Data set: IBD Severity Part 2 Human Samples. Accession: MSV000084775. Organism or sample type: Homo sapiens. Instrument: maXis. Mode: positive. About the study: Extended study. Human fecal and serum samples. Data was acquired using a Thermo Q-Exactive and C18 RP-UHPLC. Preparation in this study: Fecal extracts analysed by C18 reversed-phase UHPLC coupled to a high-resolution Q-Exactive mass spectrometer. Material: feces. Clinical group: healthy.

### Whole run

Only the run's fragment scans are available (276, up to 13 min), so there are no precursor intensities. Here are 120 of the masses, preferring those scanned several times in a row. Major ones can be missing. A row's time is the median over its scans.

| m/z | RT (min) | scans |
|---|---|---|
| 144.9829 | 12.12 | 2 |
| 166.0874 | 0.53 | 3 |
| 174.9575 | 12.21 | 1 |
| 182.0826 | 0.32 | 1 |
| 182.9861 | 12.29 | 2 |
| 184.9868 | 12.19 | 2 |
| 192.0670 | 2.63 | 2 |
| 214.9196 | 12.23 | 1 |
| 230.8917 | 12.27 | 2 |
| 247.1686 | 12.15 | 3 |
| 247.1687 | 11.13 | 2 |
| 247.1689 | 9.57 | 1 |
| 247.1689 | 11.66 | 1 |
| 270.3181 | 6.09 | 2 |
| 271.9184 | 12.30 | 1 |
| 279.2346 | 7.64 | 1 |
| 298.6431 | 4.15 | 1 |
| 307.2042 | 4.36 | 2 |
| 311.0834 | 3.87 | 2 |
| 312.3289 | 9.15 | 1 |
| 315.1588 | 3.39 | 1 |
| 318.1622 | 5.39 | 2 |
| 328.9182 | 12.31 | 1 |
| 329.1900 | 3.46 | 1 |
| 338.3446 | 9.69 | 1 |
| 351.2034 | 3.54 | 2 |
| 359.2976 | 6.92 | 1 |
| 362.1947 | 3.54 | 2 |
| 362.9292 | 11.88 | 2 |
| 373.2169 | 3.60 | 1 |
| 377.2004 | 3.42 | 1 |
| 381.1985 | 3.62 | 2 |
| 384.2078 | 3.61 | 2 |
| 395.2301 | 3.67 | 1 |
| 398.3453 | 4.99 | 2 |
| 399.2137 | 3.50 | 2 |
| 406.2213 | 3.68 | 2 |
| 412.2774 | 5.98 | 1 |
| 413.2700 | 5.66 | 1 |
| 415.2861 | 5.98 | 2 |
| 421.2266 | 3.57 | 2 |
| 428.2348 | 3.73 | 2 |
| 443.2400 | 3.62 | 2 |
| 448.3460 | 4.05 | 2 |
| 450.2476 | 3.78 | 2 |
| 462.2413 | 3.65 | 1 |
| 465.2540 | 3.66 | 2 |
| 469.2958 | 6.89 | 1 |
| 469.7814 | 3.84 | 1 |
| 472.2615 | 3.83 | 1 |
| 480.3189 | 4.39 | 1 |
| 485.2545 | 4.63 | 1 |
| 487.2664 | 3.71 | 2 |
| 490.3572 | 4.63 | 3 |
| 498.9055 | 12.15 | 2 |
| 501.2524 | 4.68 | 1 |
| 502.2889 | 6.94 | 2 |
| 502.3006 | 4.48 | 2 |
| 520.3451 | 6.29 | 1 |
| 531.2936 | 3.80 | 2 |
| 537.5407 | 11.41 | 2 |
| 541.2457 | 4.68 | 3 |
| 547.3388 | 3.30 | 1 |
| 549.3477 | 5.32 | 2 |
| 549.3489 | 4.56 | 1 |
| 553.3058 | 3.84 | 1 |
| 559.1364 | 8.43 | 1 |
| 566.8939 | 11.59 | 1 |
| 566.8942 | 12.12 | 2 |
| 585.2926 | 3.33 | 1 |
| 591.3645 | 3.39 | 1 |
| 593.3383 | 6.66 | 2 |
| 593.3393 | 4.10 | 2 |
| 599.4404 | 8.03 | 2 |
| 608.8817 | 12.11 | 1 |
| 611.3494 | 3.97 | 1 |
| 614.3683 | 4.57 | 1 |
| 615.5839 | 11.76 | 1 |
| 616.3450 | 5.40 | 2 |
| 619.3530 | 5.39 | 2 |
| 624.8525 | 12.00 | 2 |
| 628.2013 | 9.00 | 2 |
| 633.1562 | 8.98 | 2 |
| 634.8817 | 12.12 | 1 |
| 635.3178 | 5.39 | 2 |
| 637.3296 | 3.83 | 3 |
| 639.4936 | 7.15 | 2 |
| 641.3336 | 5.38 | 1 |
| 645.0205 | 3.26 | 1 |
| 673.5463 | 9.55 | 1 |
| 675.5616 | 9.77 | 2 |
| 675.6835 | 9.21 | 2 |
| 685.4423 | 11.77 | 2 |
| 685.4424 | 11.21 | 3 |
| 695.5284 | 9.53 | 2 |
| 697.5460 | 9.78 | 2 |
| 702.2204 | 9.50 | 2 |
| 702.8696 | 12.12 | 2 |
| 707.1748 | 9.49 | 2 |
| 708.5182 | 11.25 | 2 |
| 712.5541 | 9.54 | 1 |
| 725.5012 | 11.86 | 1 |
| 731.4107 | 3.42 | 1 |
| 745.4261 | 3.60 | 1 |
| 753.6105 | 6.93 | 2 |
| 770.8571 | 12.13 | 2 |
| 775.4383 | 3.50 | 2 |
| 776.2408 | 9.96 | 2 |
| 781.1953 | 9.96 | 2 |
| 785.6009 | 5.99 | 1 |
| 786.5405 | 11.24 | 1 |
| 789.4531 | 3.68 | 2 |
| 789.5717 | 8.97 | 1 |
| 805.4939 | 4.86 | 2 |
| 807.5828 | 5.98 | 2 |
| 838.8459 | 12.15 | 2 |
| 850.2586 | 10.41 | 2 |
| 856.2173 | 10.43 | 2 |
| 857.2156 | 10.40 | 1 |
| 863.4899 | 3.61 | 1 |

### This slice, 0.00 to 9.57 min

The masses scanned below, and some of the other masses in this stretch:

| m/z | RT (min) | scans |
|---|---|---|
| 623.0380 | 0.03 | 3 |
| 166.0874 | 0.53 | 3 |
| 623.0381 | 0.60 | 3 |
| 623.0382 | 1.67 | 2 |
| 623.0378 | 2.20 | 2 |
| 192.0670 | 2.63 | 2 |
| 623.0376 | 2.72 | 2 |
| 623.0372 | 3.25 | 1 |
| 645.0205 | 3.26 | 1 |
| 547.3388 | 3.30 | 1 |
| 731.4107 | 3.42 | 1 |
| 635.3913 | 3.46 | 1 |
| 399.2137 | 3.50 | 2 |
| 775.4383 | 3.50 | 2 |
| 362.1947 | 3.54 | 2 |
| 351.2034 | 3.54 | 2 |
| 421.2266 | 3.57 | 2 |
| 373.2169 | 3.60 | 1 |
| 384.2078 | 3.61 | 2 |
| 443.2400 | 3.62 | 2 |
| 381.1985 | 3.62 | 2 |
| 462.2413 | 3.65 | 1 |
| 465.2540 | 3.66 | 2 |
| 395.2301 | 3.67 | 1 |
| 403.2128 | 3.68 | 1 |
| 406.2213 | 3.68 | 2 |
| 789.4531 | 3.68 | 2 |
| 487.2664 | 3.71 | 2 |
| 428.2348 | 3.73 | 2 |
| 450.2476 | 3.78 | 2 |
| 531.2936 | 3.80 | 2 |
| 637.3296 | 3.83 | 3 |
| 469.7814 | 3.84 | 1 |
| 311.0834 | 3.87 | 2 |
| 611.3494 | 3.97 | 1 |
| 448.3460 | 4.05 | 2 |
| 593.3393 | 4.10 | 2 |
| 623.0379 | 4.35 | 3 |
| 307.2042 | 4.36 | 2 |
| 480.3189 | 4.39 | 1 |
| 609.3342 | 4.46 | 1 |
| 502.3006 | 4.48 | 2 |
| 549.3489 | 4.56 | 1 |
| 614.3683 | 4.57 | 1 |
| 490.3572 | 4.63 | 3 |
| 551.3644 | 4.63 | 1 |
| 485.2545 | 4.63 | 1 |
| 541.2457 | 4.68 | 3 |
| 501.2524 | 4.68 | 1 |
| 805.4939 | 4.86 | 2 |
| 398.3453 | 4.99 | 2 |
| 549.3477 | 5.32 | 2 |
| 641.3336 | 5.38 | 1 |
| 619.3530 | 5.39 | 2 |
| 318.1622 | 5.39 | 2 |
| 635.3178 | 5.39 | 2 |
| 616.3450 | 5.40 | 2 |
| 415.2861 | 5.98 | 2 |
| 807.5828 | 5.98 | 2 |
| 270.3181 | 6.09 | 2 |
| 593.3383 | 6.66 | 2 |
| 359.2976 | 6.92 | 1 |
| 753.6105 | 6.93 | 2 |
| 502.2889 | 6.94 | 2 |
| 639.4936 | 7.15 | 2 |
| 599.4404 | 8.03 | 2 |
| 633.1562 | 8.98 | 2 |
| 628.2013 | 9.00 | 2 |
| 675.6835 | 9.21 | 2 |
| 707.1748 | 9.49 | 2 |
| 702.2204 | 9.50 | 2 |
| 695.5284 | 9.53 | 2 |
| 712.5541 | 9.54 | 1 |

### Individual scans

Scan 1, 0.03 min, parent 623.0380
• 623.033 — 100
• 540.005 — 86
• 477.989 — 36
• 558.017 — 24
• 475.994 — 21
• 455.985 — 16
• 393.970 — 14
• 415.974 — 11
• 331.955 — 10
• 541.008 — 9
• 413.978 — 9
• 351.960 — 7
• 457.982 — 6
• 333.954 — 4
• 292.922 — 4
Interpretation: Reads as inorganic or metal-containing ion. A better scan would help confirm this. (p = 0.78)

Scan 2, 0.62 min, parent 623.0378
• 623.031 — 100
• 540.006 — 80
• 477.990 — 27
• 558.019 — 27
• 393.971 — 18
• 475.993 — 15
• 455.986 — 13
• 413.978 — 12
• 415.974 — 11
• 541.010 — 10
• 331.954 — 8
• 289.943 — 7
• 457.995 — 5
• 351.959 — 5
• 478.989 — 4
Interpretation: Reads as inorganic or metal-containing ion. A better scan would help confirm this. (p = 0.78)

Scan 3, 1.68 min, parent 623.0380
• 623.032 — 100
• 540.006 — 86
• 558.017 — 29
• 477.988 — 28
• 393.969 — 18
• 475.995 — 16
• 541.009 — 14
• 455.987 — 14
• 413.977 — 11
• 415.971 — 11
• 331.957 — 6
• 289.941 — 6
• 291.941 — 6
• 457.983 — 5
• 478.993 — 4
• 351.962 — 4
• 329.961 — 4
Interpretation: Reads as inorganic or metal-containing ion. A better scan would help confirm this. (p = 0.78)

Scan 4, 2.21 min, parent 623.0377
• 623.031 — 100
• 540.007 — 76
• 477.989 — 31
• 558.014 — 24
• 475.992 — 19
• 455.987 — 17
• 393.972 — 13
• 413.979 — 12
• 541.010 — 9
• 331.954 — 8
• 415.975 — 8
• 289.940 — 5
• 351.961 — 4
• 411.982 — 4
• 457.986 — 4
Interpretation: Reads as inorganic or metal-containing ion. A better scan would help confirm this. (p = 0.78)

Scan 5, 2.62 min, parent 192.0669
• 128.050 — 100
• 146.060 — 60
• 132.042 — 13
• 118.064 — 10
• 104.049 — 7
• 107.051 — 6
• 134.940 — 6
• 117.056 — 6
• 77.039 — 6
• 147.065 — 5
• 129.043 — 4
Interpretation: Ion C10H10NO3+, likely [M+H]+ of C10H9NO3; structure open. A better scan would help confirm this. (p = 0.73).
Peak assignments:
128.050 = C9H6N+ (loss of CH2O2 + H2O)
118.064 = C8H8N+ (loss of C2H2O3)
104.049 = C7H6N+ (loss of C3H4O3)

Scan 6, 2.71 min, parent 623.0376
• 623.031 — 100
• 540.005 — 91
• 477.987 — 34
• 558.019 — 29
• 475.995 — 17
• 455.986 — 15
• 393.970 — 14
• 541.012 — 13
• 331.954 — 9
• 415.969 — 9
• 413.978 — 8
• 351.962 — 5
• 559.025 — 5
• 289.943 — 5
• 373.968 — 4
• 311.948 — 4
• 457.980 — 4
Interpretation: Reads as inorganic or metal-containing ion. A better scan would help confirm this. (p = 0.78)

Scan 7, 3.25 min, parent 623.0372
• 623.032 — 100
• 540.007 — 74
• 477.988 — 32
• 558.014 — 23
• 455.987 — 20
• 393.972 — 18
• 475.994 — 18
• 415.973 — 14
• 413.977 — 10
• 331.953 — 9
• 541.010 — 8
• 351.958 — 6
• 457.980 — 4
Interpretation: Reads as inorganic or metal-containing ion. A better scan would help confirm this. (p = 0.78)

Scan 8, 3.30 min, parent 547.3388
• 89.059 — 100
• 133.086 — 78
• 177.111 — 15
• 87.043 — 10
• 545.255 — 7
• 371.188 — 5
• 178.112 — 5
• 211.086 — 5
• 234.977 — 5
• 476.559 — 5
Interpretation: [M+H]+ of C24H50O13, probably dodecaethylene glycol, OCCOCCOCCOCCOCCOCCOCCOCCOCCOCCOCCOCCO. (p = 0.83).
Peak assignments:
371.188 = C15H31O10+ (loss of C9H20O3)
177.111 = C8H17O4+
133.086 = C6H13O3+
89.059 = C4H9O2+
87.043 = C4H7O2+
Possible structures for C24H50O13 [M+H]+ (probability):
0.83 dodecaethylene glycol, OCCOCCOCCOCCOCCOCCOCCOCCOCCOCCOCCOCCO
0.17 not listed

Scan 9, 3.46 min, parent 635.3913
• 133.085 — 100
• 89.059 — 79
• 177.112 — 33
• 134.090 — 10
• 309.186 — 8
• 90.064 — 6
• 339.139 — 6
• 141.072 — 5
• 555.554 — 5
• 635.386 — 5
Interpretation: [M+H]+ of C28H58O15, probably HO-PEG14-OH, OCCOCCOCCOCCOCCOCCOCCOCCOCCOCCOCCOCCOCCOCCO. (p = 0.80).
Peak assignments:
635.386 = precursor
177.112 = C8H17O4+
133.085 = C6H13O3+
89.059 = C4H9O2+
Possible structures for C28H58O15 [M+H]+ (probability):
0.80 HO-PEG14-OH, OCCOCCOCCOCCOCCOCCOCCOCCOCCOCCOCCOCCOCCOCCO
0.20 not listed

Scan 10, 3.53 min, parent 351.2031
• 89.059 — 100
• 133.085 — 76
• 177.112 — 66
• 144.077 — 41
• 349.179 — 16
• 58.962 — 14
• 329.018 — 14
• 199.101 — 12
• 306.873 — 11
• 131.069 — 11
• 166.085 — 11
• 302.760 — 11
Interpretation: Ranked ion formulas (unconfirmed): C16H31O8+, score 0.18. Small ions: 133.085 C6H13O3+, 89.059 C4H9O2+. Commonly read as 133.085 (polyethylene glycol unit), 89.059 (polyethylene glycol unit), though other structures fit.

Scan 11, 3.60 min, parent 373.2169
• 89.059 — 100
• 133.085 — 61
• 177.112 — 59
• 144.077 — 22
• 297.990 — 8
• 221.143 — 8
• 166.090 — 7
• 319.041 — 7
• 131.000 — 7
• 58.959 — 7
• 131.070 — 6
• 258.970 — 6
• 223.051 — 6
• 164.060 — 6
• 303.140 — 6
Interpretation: Likely magnesium adduct ion: MgC17H35NO4S+. (p = 0.54)

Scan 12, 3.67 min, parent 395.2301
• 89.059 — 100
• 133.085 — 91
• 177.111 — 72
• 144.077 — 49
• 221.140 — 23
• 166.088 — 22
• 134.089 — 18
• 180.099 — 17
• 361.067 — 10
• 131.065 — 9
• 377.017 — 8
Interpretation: Likely magnesium adduct ion: MgC18H33N3O5+. (p = 0.52)

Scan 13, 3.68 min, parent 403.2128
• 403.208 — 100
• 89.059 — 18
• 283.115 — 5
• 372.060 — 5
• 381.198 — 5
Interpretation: Tentative composition C21H32NaO6+. (p = 0.64)

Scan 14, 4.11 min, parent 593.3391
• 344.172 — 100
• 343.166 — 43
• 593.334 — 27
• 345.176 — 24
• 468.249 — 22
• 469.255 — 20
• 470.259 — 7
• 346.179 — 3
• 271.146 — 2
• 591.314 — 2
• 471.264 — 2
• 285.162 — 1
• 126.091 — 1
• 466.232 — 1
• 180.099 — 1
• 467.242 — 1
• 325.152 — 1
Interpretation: Ion C33H45N4O6+, likely [M+H]+ of C33H44N4O6; structure open. (p = 0.88). Class: Tetrapyrroles and derivatives.
Peak assignments:
593.334 = precursor
469.255 = C28H37O6+ (loss of C5H8N4)
468.249 = C31H34NO3+
344.172 = C22H22N3O+
Possible structures for C33H44N4O6 [M+H]+ (probability):
0.12 CCC1=C(C)C(=O)NC1CC1=NC(=Cc2[nH]c(CC3NC(=O)C(CC)C3C)c(C)c2CCC(=O)O)C(CCC(=O)O)=C1C (in silico)
0.04 CCC=C(C)C(Cc1[nH]c(C=C2N=C(CC3NC(=O)C(C)=C3CC)C(C)=C2CCC(=O)O)c(CCC(=O)O)c1C)NC=O
0.84 not listed

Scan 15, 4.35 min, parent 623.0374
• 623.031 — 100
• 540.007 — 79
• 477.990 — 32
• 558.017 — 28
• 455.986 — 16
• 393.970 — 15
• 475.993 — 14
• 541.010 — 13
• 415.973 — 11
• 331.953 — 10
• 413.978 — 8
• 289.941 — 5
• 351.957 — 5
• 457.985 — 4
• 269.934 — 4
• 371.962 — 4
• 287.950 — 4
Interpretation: Reads as inorganic or metal-containing ion. A better scan would help confirm this. (p = 0.78)

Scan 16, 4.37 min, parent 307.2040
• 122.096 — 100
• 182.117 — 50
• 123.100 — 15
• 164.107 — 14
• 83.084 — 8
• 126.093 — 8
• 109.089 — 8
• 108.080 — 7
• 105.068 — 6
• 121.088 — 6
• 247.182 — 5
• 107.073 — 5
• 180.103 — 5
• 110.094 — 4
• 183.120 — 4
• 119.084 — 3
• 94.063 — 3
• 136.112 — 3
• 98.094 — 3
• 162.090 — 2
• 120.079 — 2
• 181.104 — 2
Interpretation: Tentative composition C17H27N2O3+. (p = 0.51).
Peak assignments:
182.117 = C10H16NO2+ (loss of C7H11NO)
164.107 = C10H14NO+ (loss of C7H13NO2)
122.096 = C8H12N+ (loss of C9H15NO3)
108.080 = C7H10N+ (loss of C10H17NO3)
105.068 = C8H9+

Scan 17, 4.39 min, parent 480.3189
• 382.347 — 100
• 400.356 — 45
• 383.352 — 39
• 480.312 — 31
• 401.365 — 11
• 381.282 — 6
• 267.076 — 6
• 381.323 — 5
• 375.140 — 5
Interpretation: Ion C27H46NO4S+, likely [M+H]+ of C27H45NO4S; structure open.

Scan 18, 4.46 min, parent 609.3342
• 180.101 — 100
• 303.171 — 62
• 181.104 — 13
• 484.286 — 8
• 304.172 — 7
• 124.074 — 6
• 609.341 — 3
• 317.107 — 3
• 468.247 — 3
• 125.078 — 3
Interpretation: Ion C33H45N4O7+, likely [M+H]+ of C33H44N4O7; structure open. (p = 0.86).
Peak assignments:
303.171 = C20H21N3+•
180.101 = C10H14NO2+
124.074 = C7H10NO+

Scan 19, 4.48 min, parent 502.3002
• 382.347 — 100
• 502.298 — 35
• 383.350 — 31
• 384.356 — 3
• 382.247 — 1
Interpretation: Tentative composition C27H45NNaO4S+. This ion alone may not settle the call.

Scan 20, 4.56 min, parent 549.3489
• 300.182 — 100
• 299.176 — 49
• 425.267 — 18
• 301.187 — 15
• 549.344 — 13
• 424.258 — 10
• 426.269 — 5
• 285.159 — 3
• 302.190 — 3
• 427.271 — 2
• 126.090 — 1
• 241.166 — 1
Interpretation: Ion C32H45N4O4+, likely [M+H]+ of C32H44N4O4; structure open. A better scan would help confirm this. (p = 0.89).
Peak assignments:
549.344 = precursor
425.267 = C27H37O4+ (loss of C5H8N4)
424.258 = C25H34N3O3+ (loss of C7H11NO)
300.182 = C18H24N2O2+•

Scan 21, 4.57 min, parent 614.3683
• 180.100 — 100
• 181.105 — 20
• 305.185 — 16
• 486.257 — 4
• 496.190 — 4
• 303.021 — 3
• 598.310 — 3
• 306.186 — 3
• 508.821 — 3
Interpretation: Tentative composition C33H49N4O7+. The selected precursor is its M+1 isotope peak. (p = 0.56)

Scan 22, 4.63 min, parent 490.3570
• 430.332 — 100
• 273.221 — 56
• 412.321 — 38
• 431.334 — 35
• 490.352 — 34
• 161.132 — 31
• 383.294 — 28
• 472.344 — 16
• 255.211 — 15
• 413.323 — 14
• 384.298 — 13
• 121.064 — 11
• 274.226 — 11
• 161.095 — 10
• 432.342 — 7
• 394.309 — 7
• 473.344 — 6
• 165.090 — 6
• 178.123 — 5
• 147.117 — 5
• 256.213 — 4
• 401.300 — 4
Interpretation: Tentative composition C29H48NO5+. A better scan would help confirm this.

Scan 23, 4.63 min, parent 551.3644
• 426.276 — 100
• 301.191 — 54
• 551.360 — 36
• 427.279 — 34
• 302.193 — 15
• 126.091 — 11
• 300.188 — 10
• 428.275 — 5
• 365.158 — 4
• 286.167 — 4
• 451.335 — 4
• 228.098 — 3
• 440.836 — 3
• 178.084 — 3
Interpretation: Tentative composition C32H47N4O4+. (p = 0.50).
Peak assignments:
551.360 = precursor
426.276 = C30H36NO+
365.158 = C20H21N4O3+ (loss of C12H26O)
300.188 = C14H26N3O4+
126.091 = C7H12NO+

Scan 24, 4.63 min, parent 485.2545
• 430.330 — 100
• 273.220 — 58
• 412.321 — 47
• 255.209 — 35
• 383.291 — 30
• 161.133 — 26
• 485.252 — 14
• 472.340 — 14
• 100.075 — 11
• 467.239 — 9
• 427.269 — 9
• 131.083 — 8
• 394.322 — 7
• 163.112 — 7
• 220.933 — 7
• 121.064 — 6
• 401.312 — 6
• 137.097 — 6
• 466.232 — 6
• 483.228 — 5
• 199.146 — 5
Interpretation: Small ions: 121.064 C8H9O+, 100.075 C5H10NO+.

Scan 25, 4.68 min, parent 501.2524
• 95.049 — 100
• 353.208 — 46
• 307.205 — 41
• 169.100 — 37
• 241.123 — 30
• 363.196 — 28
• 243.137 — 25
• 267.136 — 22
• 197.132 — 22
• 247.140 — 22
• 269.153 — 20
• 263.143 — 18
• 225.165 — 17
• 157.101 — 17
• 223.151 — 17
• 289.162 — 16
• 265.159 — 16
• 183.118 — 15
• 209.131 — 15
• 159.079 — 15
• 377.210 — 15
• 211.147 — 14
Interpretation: Tentative composition C28H37O8+. (p = 0.64).
Peak assignments:
377.210 = C25H29O3+ (loss of C3H8O5)
353.208 = C23H29O3+ (loss of C5H8O5)
307.205 = C22H27O+ (loss of C6H10O7)
289.162 = C14H25O6+
269.153 = C18H21O2+
267.136 = C18H19O2+
265.159 = C19H21O+
263.143 = C19H19O+
243.137 = C16H19O2+
223.151 = C10H23O5+
211.147 = C16H19+
209.131 = C16H17+
197.132 = C15H17+
169.100 = C13H13+
159.079 = C11H11O+
157.101 = C12H13+
95.049 = C6H7O+

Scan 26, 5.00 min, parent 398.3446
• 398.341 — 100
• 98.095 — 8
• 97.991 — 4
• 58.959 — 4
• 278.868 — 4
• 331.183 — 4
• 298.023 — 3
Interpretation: Tentative composition C27H44NO+.

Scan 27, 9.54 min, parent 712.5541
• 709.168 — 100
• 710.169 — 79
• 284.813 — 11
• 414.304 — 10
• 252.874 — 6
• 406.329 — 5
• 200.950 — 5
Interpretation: Tentative composition C42H75NNaO6+. This ion alone may not settle the call. Some main peaks are unassigned, so the spectrum may be mixed.

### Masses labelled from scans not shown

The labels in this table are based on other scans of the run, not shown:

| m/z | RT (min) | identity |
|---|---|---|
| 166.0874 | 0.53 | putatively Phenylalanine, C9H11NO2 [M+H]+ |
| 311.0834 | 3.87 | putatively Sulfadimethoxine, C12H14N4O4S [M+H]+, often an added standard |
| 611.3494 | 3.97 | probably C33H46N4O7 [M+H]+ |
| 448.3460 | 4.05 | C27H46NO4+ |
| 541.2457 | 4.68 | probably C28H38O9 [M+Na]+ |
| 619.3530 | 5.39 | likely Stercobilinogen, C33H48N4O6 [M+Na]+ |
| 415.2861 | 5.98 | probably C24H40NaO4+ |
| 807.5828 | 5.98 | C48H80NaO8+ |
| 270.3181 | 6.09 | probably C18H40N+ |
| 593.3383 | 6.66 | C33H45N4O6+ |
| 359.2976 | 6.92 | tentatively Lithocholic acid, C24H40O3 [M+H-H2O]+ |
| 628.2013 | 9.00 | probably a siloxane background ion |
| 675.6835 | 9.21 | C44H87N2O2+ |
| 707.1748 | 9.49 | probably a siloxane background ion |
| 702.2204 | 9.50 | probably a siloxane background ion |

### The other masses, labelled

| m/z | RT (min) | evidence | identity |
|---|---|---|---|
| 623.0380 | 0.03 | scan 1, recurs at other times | probably an inorganic or metal-containing ion (perhaps background, or a peak's tail) |
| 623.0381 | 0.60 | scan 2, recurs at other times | probably an inorganic or metal-containing ion (perhaps background, or a peak's tail) |
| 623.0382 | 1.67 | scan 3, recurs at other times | probably an inorganic or metal-containing ion (perhaps background, or a peak's tail) |
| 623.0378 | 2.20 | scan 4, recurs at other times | probably an inorganic or metal-containing ion (perhaps background, or a peak's tail) |
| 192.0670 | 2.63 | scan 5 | probably C10H9NO3 [M+H]+ |
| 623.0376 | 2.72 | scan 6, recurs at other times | probably an inorganic or metal-containing ion (perhaps background, or a peak's tail) |
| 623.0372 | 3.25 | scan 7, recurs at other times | probably an inorganic or metal-containing ion (perhaps background, or a peak's tail) |
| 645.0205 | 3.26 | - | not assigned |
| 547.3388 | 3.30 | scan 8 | likely dodecaethylene glycol, C24H50O13 [M+H]+, usually a lab contaminant |
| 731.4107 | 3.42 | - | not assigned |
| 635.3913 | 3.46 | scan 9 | likely HO-PEG14-OH, C28H58O15 [M+H]+, usually a lab contaminant |
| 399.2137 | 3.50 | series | likely a PEG-type polymer or detergent, in a series 44.026 Da apart in neutral mass |
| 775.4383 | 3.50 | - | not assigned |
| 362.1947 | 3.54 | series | likely a PEG-type polymer or detergent, in a series 44.026 Da apart in neutral mass |
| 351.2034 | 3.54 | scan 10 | not assigned |
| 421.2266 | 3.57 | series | likely a PEG-type polymer or detergent, in a series 44.026 Da apart in neutral mass |
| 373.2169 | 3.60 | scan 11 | probably a magnesium adduct ion |
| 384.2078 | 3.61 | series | likely a PEG-type polymer or detergent, in a series 44.026 Da apart in neutral mass |
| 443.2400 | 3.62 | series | likely a PEG-type polymer or detergent, in a series 44.026 Da apart in neutral mass |
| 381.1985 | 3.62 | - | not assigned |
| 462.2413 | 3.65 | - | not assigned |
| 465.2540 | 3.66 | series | likely a PEG-type polymer or detergent, in a series 44.026 Da apart in neutral mass |
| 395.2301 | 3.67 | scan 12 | probably a magnesium adduct ion |
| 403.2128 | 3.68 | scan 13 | tentatively C21H32NaO6+ |
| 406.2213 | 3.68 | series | likely a PEG-type polymer or detergent, in a series 44.026 Da apart in neutral mass |
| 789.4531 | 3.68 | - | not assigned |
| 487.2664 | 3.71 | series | likely a PEG-type polymer or detergent, in a series 44.026 Da apart in neutral mass |
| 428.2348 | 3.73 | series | likely a PEG-type polymer or detergent, in a series 44.026 Da apart in neutral mass |
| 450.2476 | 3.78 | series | likely a PEG-type polymer or detergent, in a series 44.026 Da apart in neutral mass |
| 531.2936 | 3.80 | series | likely a PEG-type polymer or detergent, in a series 44.026 Da apart in neutral mass |
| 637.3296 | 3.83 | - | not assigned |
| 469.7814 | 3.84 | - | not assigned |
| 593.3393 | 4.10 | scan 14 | probably C33H44N4O6 [M+H]+ |
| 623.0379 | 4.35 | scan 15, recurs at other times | probably an inorganic or metal-containing ion (perhaps background, or a peak's tail) |
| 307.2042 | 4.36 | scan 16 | tentatively C17H27N2O3+ |
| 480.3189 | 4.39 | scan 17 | probably C27H45NO4S [M+H]+ |
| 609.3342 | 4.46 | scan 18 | probably C33H44N4O7 [M+H]+ |
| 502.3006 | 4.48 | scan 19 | tentatively C27H45NNaO4S+ |
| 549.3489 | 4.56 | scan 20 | probably C32H44N4O4 [M+H]+ |
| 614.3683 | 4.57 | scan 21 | perhaps an isotope peak of C33H49N4O7+ |
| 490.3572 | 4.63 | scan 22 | tentatively C29H48NO5+ |
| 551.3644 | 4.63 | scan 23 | tentatively C32H47N4O4+ |
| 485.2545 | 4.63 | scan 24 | not assigned |
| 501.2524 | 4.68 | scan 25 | tentatively C28H37O8+ |
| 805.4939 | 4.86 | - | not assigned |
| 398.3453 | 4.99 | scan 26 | tentatively C27H44NO+ |
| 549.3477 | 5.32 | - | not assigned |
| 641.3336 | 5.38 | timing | probably [M+2Na-H]+ of the molecule that gives 619.3530 (likely Stercobilinogen) |
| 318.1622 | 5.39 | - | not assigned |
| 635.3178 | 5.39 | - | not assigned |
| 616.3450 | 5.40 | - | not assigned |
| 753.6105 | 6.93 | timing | probably [2M+H]+ of the molecule that gives 359.2976 (tentatively Lithocholic acid) |
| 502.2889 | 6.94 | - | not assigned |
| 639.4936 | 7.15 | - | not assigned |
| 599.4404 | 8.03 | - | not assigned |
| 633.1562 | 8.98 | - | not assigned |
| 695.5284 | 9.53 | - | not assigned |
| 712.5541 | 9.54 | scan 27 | tentatively C42H75NNaO6+ (the spectrum may be mixed) |

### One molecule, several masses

- At 5.39 min, 2 masses probably come from one molecule, likely Stercobilinogen (C33H48N4O6): 619.3530 [M+Na]+ and 641.3336 [M+2Na-H]+.
- At 6.92 min, 2 masses probably come from one molecule, tentatively Lithocholic acid (C24H40O3): 359.2976 [M+H-H2O]+ and 753.6105 [2M+H]+.